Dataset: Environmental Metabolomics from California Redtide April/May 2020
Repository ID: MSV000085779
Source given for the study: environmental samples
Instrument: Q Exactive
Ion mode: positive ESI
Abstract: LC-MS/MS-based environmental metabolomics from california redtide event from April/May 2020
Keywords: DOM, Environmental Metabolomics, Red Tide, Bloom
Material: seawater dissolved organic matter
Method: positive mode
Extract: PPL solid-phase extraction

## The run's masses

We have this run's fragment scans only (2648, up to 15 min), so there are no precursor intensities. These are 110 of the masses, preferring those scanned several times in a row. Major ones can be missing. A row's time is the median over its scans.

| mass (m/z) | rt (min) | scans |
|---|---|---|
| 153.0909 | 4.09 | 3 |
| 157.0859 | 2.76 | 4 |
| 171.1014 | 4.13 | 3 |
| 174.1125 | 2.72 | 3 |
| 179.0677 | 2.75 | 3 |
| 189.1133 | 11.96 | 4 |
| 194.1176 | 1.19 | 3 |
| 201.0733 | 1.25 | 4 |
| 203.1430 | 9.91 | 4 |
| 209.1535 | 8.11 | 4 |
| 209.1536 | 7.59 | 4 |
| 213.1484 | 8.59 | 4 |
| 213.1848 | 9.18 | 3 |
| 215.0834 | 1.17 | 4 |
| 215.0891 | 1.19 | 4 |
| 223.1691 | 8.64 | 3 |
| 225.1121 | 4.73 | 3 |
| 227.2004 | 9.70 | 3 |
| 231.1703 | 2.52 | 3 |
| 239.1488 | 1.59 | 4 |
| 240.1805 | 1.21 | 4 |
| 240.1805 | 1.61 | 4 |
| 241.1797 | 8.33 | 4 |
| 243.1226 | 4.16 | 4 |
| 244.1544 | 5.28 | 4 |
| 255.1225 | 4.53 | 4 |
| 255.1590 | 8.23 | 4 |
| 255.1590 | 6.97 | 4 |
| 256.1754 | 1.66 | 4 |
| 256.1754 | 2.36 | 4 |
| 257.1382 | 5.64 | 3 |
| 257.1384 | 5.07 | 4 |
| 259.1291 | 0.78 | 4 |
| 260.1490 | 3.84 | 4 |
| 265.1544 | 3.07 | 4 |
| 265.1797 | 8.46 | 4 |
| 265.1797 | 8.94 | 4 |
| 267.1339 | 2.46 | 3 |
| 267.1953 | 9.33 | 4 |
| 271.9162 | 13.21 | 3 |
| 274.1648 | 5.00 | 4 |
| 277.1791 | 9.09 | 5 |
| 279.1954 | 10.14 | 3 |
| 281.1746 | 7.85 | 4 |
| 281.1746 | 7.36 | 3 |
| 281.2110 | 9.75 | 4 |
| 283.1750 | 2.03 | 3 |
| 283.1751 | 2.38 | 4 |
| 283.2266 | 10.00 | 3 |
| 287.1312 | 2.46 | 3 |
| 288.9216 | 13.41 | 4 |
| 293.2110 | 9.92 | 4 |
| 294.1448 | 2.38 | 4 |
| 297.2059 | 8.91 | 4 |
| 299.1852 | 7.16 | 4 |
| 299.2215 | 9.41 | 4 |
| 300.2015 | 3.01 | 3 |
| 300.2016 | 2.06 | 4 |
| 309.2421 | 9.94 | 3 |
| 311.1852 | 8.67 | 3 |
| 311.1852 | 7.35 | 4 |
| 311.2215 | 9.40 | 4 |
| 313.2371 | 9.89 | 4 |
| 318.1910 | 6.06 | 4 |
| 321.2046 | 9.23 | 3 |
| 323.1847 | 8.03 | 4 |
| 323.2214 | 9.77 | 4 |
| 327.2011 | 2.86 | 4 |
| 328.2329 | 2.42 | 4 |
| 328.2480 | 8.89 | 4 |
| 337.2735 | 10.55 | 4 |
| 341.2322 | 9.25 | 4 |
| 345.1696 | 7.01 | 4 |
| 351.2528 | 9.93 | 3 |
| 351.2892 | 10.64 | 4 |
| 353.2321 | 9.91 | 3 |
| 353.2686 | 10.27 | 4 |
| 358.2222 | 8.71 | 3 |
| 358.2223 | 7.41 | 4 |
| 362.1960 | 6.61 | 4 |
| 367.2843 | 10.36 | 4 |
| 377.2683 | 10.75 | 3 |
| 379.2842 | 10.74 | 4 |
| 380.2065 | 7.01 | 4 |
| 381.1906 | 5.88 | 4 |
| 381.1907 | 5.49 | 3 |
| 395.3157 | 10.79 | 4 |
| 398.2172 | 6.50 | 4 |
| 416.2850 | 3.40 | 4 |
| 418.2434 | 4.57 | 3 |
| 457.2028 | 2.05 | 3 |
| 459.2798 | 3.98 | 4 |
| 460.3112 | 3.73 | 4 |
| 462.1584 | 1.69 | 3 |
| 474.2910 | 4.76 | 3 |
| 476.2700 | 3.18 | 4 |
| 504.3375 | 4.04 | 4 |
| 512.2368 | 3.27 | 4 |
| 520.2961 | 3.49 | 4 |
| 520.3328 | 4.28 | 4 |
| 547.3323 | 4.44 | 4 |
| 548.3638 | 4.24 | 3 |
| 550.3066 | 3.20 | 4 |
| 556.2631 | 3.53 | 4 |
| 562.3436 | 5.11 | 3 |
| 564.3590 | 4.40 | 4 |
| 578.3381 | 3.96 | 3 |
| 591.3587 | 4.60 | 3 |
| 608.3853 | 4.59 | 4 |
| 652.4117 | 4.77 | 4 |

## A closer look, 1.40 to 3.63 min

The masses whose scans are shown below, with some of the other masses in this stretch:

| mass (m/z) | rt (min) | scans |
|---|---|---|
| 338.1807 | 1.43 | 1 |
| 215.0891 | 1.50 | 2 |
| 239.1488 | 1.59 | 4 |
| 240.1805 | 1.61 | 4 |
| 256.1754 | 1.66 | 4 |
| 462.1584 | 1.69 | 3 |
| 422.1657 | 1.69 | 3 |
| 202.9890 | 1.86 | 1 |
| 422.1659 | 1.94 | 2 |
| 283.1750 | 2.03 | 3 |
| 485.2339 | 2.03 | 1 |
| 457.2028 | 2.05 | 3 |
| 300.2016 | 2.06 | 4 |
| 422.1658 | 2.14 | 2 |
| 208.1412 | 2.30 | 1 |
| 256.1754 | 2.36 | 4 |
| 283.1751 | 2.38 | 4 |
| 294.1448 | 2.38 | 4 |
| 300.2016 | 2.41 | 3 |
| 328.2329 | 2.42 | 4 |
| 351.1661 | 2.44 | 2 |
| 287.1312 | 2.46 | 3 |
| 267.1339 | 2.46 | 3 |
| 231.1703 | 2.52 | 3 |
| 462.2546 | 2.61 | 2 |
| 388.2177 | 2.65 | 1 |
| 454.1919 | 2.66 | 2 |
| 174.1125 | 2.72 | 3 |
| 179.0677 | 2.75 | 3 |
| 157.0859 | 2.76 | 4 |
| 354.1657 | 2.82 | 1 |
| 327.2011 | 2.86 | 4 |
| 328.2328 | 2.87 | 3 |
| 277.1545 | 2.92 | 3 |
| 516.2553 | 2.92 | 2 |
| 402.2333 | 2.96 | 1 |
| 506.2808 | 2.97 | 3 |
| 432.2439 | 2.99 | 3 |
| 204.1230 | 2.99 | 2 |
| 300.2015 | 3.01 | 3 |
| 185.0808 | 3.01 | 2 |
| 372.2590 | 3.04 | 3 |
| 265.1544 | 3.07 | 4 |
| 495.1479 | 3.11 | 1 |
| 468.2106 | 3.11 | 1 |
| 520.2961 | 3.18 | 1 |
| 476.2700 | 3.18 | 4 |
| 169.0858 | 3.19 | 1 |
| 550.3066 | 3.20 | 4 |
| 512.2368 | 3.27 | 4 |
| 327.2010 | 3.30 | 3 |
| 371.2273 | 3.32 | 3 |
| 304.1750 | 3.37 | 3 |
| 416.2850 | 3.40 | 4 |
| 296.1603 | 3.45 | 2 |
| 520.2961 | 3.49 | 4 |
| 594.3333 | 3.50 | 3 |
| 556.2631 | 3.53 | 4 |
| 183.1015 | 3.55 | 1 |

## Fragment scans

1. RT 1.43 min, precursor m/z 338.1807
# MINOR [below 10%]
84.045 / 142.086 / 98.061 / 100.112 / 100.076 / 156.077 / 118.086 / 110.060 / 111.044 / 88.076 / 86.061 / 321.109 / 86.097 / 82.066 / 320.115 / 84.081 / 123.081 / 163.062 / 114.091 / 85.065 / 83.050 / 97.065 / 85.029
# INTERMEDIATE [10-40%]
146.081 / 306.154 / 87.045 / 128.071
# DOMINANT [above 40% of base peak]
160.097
Likely formula C14H27NO8 ([M+H]+, ion C14H28NO8+). Confidence 0.94. Likely class: Organooxygen compounds.
Peaks:
84.045 = C4H6NO+
87.045 = C4H7O2+
98.061 = C5H8NO+
100.076 = C5H10NO+
100.112 = C6H14N+
118.086 = C5H12NO2+
128.071 = C6H10NO2+
142.086 = C7H12NO2+
146.081 = C6H12NO3+
160.097 = C7H14NO3+

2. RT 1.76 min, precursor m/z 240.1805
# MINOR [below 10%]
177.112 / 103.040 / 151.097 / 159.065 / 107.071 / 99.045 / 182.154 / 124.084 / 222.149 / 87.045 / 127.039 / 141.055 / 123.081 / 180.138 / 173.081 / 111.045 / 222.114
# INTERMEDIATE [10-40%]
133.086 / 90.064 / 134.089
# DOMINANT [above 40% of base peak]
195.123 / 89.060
Likely formula C10H22O5 ([M+NH4]+, ion C10H26NO5+). Confidence 0.92.
Peaks:
87.045 = C4H7O2+
89.060 = C4H9O2+
99.045 = C5H7O2+
103.040 = C4H7O3+
107.071 = C4H11O3+
151.097 = C6H15O4+ (C4H11NO lost)
177.112 = C8H17O4+
195.123 = C8H19O5+ (C2H7N lost)
Possible structures for C10H22O5 [M+NH4]+ (probability):
3,6,9,12-Tetraoxatetradecan-1-ol, CCOCCOCCOCCOCCO: 43%
not listed: 57%

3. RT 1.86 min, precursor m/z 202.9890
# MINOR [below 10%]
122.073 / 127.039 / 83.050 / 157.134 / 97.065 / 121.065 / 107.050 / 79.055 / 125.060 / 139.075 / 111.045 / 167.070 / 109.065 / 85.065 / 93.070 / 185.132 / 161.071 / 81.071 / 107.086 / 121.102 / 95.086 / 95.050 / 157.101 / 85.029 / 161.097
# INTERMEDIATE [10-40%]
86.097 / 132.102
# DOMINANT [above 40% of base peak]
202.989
No annotation.

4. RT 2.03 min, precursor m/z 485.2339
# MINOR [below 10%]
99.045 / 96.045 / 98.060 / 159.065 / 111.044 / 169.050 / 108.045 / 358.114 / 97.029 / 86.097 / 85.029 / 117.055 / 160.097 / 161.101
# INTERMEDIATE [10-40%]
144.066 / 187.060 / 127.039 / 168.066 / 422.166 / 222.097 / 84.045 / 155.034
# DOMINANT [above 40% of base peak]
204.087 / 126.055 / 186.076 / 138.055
Candidate ion formulas, none certain: C19H37N2O12+ 0.53. Under C19H37N2O12+: fragment formulas: 422.166 C17H28NO11+, 222.097 C8H16NO6+, 204.087 C8H14NO5+, 187.060 C8H11O5+, 186.076 C8H12NO4+, 169.050 C8H9O4+, 168.066 C8H10NO3+, 159.065 C7H11O4+, 155.034 C7H7O4+, 144.066 C6H10NO3+, 138.055 C7H8NO2+, 127.039 C6H7O3+, 126.055 C6H8NO2+, 111.044 C6H7O2+, 99.045 C5H7O2+, 98.060 C5H8NO+, 96.045 C5H6NO+, 84.045 C4H6NO+.

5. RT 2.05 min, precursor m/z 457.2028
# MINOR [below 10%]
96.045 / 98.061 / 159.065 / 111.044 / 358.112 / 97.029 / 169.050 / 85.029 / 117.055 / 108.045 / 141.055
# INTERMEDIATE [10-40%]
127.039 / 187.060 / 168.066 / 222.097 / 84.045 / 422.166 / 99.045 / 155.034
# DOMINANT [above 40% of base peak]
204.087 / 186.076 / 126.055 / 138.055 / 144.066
Likely formula C17H29NO12 ([M+NH4]+, ion C17H33N2O12+). Confidence 0.93. Likely class: Organooxygen compounds.
Peaks:
84.045 = C4H6NO+
96.045 = C5H6NO+
98.061 = C5H8NO+
99.045 = C5H7O2+
126.055 = C6H8NO2+
127.039 = C6H7O3+
138.055 = C7H8NO2+
144.066 = C6H10NO3+
155.034 = C7H7O4+
159.065 = C7H11O4+
168.066 = C8H10NO3+
186.076 = C8H12NO4+
187.060 = C8H11O5+
204.087 = C8H14NO5+
222.097 = C8H16NO6+
422.166 = C17H28NO11+ (H2O + NH3 lost)

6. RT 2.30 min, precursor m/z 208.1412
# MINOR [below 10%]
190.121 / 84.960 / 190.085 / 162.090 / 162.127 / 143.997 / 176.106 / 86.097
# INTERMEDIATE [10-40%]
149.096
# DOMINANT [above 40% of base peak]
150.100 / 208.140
The ion is C13H19O2+. The selected precursor is its M+1 isotope peak.

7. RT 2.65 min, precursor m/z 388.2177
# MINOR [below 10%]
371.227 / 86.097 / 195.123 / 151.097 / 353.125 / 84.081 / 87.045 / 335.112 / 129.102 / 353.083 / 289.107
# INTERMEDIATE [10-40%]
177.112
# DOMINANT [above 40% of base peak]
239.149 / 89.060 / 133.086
Likely formula C15H30O10 ([M+NH4]+, ion C15H34NO10+). Confidence 0.94.
Peaks:
89.060 = C4H9O2+
151.097 = C6H15O4+
177.112 = C8H17O4+
195.123 = C8H19O5+
239.149 = C10H23O6+

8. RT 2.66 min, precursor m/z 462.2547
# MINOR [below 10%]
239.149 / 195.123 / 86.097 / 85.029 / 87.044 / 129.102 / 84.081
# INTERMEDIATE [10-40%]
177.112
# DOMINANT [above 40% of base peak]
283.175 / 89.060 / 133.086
Likely formula C18H36O12 ([M+NH4]+, ion C18H40NO12+). Confidence 0.98. Likely class: Organooxygen compounds.
Peaks:
89.060 = C4H9O2+
177.112 = C8H17O4+
239.149 = C10H23O6+
283.175 = C12H27O7+
Possible structures for C18H36O12 [M+NH4]+ (probability):
OCCOCCOCCOCCOCCOCCOC1OC(CO)C(O)C(O)C1O (in silico): 20%
not listed: 80%

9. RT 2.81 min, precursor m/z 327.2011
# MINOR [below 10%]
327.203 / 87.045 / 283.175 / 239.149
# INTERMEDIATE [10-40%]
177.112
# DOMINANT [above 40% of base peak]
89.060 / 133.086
The ion is C14H31O8+. Confidence 1.00. Likely class: Organooxygen compounds.
Peaks:
89.060 = C4H9O2+
177.112 = C8H17O4+
327.203 = C14H31O8+ precursor

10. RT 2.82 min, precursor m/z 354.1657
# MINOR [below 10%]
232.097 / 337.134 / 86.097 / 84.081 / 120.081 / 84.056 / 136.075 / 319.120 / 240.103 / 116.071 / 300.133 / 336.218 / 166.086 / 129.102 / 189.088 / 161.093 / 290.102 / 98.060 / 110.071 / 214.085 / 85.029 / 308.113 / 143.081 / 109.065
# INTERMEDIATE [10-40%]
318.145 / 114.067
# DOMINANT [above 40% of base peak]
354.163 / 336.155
Mass differences fit H2O to 336.155, 2 H2O to 318.145. By mass alone: 120.081 C8H10N+, 114.067 C4H8N3O+, 86.097 C5H12N+, 84.081 C5H10N+, 84.056 C3H6N3+.

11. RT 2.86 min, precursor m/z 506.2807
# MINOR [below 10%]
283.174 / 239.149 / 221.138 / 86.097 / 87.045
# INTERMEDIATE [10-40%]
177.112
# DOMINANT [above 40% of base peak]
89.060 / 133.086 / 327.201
Likely formula C20H40O13 ([M+NH4]+, ion C20H44NO13+). Confidence 0.96.
Peaks:
89.060 = C4H9O2+
177.112 = C8H17O4+
239.149 = C10H23O6+
327.201 = C14H31O8+
Possible structures for C20H40O13 [M+NH4]+ (probability):
OCCOCCOCCOCCOCCOCCOCCOC1OC(CO)C(O)C(O)C1O (in silico): 20%
not listed: 80%

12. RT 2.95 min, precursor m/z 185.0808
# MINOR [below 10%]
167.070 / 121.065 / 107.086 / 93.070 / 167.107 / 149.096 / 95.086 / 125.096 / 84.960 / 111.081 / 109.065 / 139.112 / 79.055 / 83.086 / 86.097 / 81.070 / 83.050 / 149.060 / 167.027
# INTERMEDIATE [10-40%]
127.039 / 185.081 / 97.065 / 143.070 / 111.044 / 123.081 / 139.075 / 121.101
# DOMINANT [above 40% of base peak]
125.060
Likely formula C9H12O4 ([M+H]+, ion C9H13O4+). Confidence 0.91.
Peaks:
93.070 = C7H9+ (C2H4O4 lost)
95.086 = C7H11+ (C2H2O4 lost)
97.065 = C6H9O+ (C3H4O3 lost)
107.086 = C8H11+ (CH2O4 lost)
109.065 = C7H9O+ (C2H4O3 lost)
111.044 = C6H7O2+ (C3H6O2 lost)
111.081 = C7H11O+ (C2H2O3 lost)
121.065 = C8H9O+ (CH2O2 + H2O lost)
125.060 = C7H9O2+ (C2H4O2 lost)
127.039 = C6H7O3+ (C3H6O lost)
139.075 = C8H11O2+ (CH2O2 lost)
143.070 = C7H11O3+ (C2H2O lost)
167.070 = C9H11O3+ (H2O lost)
185.081 = C9H13O4+ precursor

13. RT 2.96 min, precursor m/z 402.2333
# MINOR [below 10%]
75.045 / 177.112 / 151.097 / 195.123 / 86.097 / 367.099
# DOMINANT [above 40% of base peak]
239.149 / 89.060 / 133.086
Likely formula C16H32O10 ([M+NH4]+, ion C16H36NO10+). Confidence 0.96. Likely class: Organooxygen compounds.
Peaks:
75.045 = C3H7O2+
89.060 = C4H9O2+
177.112 = C8H17O4+
239.149 = C10H23O6+

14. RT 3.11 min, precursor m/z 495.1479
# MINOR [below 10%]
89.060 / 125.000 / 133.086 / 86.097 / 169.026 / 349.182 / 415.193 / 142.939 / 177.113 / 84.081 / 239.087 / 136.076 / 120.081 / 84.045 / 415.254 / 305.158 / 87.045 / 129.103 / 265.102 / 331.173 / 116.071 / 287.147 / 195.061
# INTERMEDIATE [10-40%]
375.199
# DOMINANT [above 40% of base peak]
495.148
By mass alone: 136.076 C8H10NO+, 120.081 C8H10N+, 89.060 C4H9O2+, 86.097 C5H12N+, 84.081 C5H10N+, 84.045 C4H6NO+.

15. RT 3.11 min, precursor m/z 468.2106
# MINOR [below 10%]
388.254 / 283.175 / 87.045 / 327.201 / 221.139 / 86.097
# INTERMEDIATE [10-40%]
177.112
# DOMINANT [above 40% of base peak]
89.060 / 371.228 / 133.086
Tentatively O=S(=O)(O)OCCOCCOCCOCCOCCOCCOCCOCCO (C16H34O12S, [M+NH4]+). Confidence 0.66.
Peaks:
87.045 = C4H7O2+
89.060 = C4H9O2+
177.112 = C8H17O4+
283.175 = C12H27O7+
371.228 = C16H35O9+ (H3NO3S lost)
Possible structures for C16H34O12S [M+NH4]+ (probability):
O=S(=O)(O)OCCOCCOCCOCCOCCOCCOCCOCCO: 66%
not listed: 34%

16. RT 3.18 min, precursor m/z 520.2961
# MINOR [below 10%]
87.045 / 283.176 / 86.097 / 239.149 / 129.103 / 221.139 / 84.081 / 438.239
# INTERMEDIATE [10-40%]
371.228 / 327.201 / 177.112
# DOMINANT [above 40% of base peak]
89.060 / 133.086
Likely formula C21H42O13 ([M+NH4]+, ion C21H46NO13+). Confidence 0.92. Likely class: Organooxygen compounds.
Peaks:
87.045 = C4H7O2+
89.060 = C4H9O2+
177.112 = C8H17O4+
283.176 = C12H27O7+
327.201 = C14H31O8+
371.228 = C16H35O9+
Possible structures for C21H42O13 [M+NH4]+ (probability):
OCCOCCOCCOCCOCCOCCOCCOCCOC1OCC(O)C(O)C1O (in silico): 10%
OCCOCCOCCOCCOCCOCCOCCOCCOC1OC(CO)C(O)C1O (in silico): 5%
not listed: 85%

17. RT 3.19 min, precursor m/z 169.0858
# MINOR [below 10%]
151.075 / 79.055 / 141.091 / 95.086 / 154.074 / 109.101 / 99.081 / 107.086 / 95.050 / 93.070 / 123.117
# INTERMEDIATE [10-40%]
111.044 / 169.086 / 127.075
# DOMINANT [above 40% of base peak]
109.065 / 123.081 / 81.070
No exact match. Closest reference: 3-hydroxy-4,6-nonadienoic acid, CCC=CC=CC(O)CC(=O)O ([M+H-H2O]+ 153.0910), shifted by +15.9949 (+O). Ion formula C9H13O3+. Treat the relationship as a lead only.
Peaks:
79.055 = C6H7+ (C3H6O3 lost)
81.070 = C6H9+ (C3H4O3 lost)
93.070 = C7H9+ (C2H4O3 lost)
95.050 = C6H7O+ (C3H6O2 lost)
107.086 = C8H11+ (CH2O3 lost)
109.065 = C7H9O+ (C2H4O2 lost)
111.044 = C6H7O2+ (C3H6O lost)
127.075 = C7H11O2+ (C2H2O lost)
151.075 = C9H11O2+ (H2O lost)
169.086 = C9H13O3+ precursor

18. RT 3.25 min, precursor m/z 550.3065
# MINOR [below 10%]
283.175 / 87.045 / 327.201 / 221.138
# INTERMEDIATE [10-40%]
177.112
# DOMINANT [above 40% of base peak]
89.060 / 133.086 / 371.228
Likely formula C22H44O14 ([M+NH4]+, ion C22H48NO14+). Confidence 0.99.
Peaks:
89.060 = C4H9O2+
177.112 = C8H17O4+
283.175 = C12H27O7+
371.228 = C16H35O9+
Possible structures for C22H44O14 [M+NH4]+ (probability):
OCCOCCOCCOCCOCCOCCOCCOCCOC1OC(CO)C(O)C(O)C1O (in silico): 20%
not listed: 80%

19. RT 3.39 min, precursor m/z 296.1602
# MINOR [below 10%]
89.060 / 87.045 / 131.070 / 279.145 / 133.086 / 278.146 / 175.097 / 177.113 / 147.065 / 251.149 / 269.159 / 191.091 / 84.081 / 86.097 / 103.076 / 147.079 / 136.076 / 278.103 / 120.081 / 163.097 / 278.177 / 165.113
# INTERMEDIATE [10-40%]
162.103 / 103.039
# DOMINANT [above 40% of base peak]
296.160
Formula only (level 4): C14H21N3O4, [M+H]+.
Peaks:
84.081 = C5H10N+
86.097 = C5H12N+
87.045 = C4H7O2+
103.039 = C4H7O3+
131.070 = C6H11O3+
147.065 = C6H11O4+
162.103 = C9H12N3+
175.097 = C8H15O4+
296.160 = C14H22N3O4+ precursor

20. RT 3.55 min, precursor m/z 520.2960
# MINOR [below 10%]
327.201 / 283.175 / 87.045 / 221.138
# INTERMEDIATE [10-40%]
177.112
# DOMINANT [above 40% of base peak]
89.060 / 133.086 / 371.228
Likely formula C21H42O13 ([M+NH4]+, ion C21H46NO13+). Confidence 0.93.
Peaks:
87.045 = C4H7O2+
89.060 = C4H9O2+
177.112 = C8H17O4+
283.175 = C12H27O7+
327.201 = C14H31O8+
371.228 = C16H35O9+
Possible structures for C21H42O13 [M+NH4]+ (probability):
OCCOCCOCCOCCOCCOCCOCCOCCOC1OCC(O)C(O)C1O (in silico): 10%
OCCOCCOCCOCCOCCOCCOCCOCCOC1OC(CO)C(O)C1O (in silico): 5%
not listed: 85%

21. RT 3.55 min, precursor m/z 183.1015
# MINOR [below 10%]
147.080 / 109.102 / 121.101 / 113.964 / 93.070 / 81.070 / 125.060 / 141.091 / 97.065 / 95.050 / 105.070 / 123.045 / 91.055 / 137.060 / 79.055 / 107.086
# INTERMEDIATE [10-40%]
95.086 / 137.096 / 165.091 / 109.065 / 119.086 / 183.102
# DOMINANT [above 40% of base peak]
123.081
Level 3: related to the [M+H]+ ion of Cantharidin, CC12C(=O)OC(=O)C1(C)C1CCC2O1, with +H2 -O (-13.9793 Da). Likely C10H14O3, observed as [M+H]+. The formula is firmer than the structure.
Peaks:
79.055 = C6H7+
81.070 = C6H9+
91.055 = C7H7+ (C3H8O3 lost)
93.070 = C7H9+ (C3H6O3 lost)
95.050 = C6H7O+ (C4H8O2 lost)
95.086 = C7H11+ (C3H4O3 lost)
105.070 = C8H9+ (C2H6O3 lost)
107.086 = C8H11+ (C2H4O3 lost)
109.065 = C7H9O+ (C3H6O2 lost)
109.102 = C8H13+ (C2H2O3 lost)
119.086 = C9H11+ (CH2O2 + H2O lost)
123.045 = C7H7O2+ (C3H8O lost)
125.060 = C7H9O2+ (C3H6O lost)
137.060 = C8H9O2+ (C2H6O lost)
141.091 = C8H13O2+ (C2H2O lost)
165.091 = C10H13O2+ (H2O lost)
183.102 = C10H15O3+ precursor

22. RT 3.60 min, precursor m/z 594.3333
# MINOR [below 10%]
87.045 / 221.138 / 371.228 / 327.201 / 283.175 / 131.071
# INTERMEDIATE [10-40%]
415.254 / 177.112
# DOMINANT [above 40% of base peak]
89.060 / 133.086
Likely formula C24H48O15 ([M+NH4]+, ion C24H52NO15+). Confidence 0.99. Likely class: Organooxygen compounds.
Peaks:
87.045 = C4H7O2+
89.060 = C4H9O2+
177.112 = C8H17O4+
221.138 = C10H21O5+
415.254 = C18H39O10+
Possible structures for C24H48O15 [M+NH4]+ (probability):
OCCOCCOCCOCCOCCOCCOCCOCCOCCOC1OC(CO)C(O)C(O)C1O (in silico): 21%
not listed: 79%

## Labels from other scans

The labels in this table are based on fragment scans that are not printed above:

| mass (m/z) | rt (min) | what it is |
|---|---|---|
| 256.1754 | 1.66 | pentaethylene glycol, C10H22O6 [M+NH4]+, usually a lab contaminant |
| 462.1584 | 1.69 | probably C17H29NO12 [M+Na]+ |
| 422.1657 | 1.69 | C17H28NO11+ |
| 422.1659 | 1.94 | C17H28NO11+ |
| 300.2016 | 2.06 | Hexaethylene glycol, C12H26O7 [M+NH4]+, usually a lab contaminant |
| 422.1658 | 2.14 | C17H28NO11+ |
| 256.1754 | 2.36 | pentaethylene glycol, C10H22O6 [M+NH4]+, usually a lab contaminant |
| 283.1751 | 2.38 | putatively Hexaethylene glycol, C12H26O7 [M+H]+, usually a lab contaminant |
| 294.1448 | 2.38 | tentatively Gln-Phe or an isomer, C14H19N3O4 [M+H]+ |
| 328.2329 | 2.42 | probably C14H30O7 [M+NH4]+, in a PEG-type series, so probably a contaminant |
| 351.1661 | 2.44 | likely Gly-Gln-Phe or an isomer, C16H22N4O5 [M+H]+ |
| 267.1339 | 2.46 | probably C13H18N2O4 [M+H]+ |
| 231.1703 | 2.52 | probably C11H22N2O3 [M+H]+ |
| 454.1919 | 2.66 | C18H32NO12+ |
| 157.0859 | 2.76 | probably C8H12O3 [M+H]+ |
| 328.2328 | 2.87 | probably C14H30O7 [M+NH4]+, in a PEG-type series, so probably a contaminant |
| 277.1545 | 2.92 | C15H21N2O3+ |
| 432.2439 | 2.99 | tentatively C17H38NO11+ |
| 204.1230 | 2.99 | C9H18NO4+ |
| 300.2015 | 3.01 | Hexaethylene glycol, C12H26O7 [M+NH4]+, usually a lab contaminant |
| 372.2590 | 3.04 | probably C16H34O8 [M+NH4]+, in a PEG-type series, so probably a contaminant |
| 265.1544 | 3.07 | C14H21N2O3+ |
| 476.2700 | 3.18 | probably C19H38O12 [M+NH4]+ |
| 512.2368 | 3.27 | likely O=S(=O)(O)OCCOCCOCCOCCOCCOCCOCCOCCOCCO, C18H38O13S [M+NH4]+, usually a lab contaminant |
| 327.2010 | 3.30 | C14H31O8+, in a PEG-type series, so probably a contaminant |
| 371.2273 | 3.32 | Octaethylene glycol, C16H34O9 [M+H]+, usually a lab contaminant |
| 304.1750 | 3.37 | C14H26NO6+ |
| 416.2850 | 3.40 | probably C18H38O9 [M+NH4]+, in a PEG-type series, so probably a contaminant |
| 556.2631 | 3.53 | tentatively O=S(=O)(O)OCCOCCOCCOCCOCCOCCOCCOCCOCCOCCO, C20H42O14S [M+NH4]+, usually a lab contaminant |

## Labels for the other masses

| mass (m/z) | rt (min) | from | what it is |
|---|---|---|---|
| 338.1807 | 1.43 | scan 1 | probably C14H27NO8 [M+H]+ |
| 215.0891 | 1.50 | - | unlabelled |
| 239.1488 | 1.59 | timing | probably [M+H]+ of the molecule that gives 256.1754 (pentaethylene glycol), usually a lab contaminant |
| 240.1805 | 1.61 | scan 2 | probably C10H22O5 [M+NH4]+ |
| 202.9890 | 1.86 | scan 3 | unlabelled |
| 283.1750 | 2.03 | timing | probably [M+H]+ of the molecule that gives 300.2016 (Hexaethylene glycol), usually a lab contaminant |
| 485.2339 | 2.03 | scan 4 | unlabelled |
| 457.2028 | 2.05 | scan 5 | probably C17H29NO12 [M+NH4]+ |
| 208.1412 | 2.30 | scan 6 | perhaps an isotope peak of C13H19O2+ |
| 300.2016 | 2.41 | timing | probably [M+NH4]+ of the molecule that gives 283.1751 (putatively Hexaethylene glycol), usually a lab contaminant |
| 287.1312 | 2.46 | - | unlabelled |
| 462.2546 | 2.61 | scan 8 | probably C18H36O12 [M+NH4]+, in a PEG-type series, so probably a contaminant |
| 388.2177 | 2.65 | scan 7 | probably C15H30O10 [M+NH4]+ |
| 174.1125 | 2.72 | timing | probably [M+NH4]+ of the molecule that gives 157.0859 (C8H12O3) |
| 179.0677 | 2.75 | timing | probably [M+Na]+ of the molecule that gives 157.0859 (C8H12O3) |
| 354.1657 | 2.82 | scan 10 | unlabelled |
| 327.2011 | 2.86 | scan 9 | C14H31O8+, in a PEG-type series, so probably a contaminant |
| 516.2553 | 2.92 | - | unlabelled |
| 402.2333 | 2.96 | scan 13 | probably C16H32O10 [M+NH4]+ |
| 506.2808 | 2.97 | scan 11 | probably C20H40O13 [M+NH4]+, in a PEG-type series, so probably a contaminant |
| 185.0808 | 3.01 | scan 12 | probably C9H12O4 [M+H]+ |
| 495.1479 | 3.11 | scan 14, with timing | probably [M+2Na-H]+ of the molecule that gives 468.2106 (tentatively O=S(=O)(O)OCCOCCOCCOCCOCCOCCOCCOCCO), usually a lab contaminant |
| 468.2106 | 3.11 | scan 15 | tentatively O=S(=O)(O)OCCOCCOCCOCCOCCOCCOCCOCCO, C16H34O12S [M+NH4]+, usually a lab contaminant |
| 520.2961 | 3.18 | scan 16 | probably C21H42O13 [M+NH4]+ |
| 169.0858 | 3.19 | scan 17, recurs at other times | C9H13O3+ (perhaps background, or a peak's tail) |
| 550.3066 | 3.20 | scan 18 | probably C22H44O14 [M+NH4]+, in a PEG-type series, so probably a contaminant |
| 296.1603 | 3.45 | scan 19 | probably C14H21N3O4 [M+H]+ |
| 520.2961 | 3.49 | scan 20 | probably C21H42O13 [M+NH4]+ |
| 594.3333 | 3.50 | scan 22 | probably C24H48O15 [M+NH4]+, in a PEG-type series, so probably a contaminant |
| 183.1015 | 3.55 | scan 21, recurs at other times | probably C10H14O3 [M+H]+ (perhaps background, or a peak's tail) |

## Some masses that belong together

- At 1.66 min, 2 masses probably come from one molecule, pentaethylene glycol (C10H22O6), usually a lab contaminant: 256.1754 [M+NH4]+ and 239.1488 [M+H]+.
- At 2.06 min, 2 masses probably come from one molecule, Hexaethylene glycol (C12H26O7), usually a lab contaminant: 300.2016 [M+NH4]+ and 283.1750 [M+H]+.
- At 2.38 min, 2 masses probably come from one molecule, putatively Hexaethylene glycol (C12H26O7), usually a lab contaminant: 283.1751 [M+H]+ and 300.2016 [M+NH4]+.
- At 2.76 min, 3 masses probably come from one molecule, C8H12O3: 157.0859 [M+H]+, 179.0677 [M+Na]+ and 174.1125 [M+NH4]+.
- At 3.11 min, 2 masses probably come from one molecule, tentatively O=S(=O)(O)OCCOCCOCCOCCOCCOCCOCCOCCO (C16H34O12S), usually a lab contaminant: 468.2106 [M+NH4]+ and 495.1479 [M+2Na-H]+.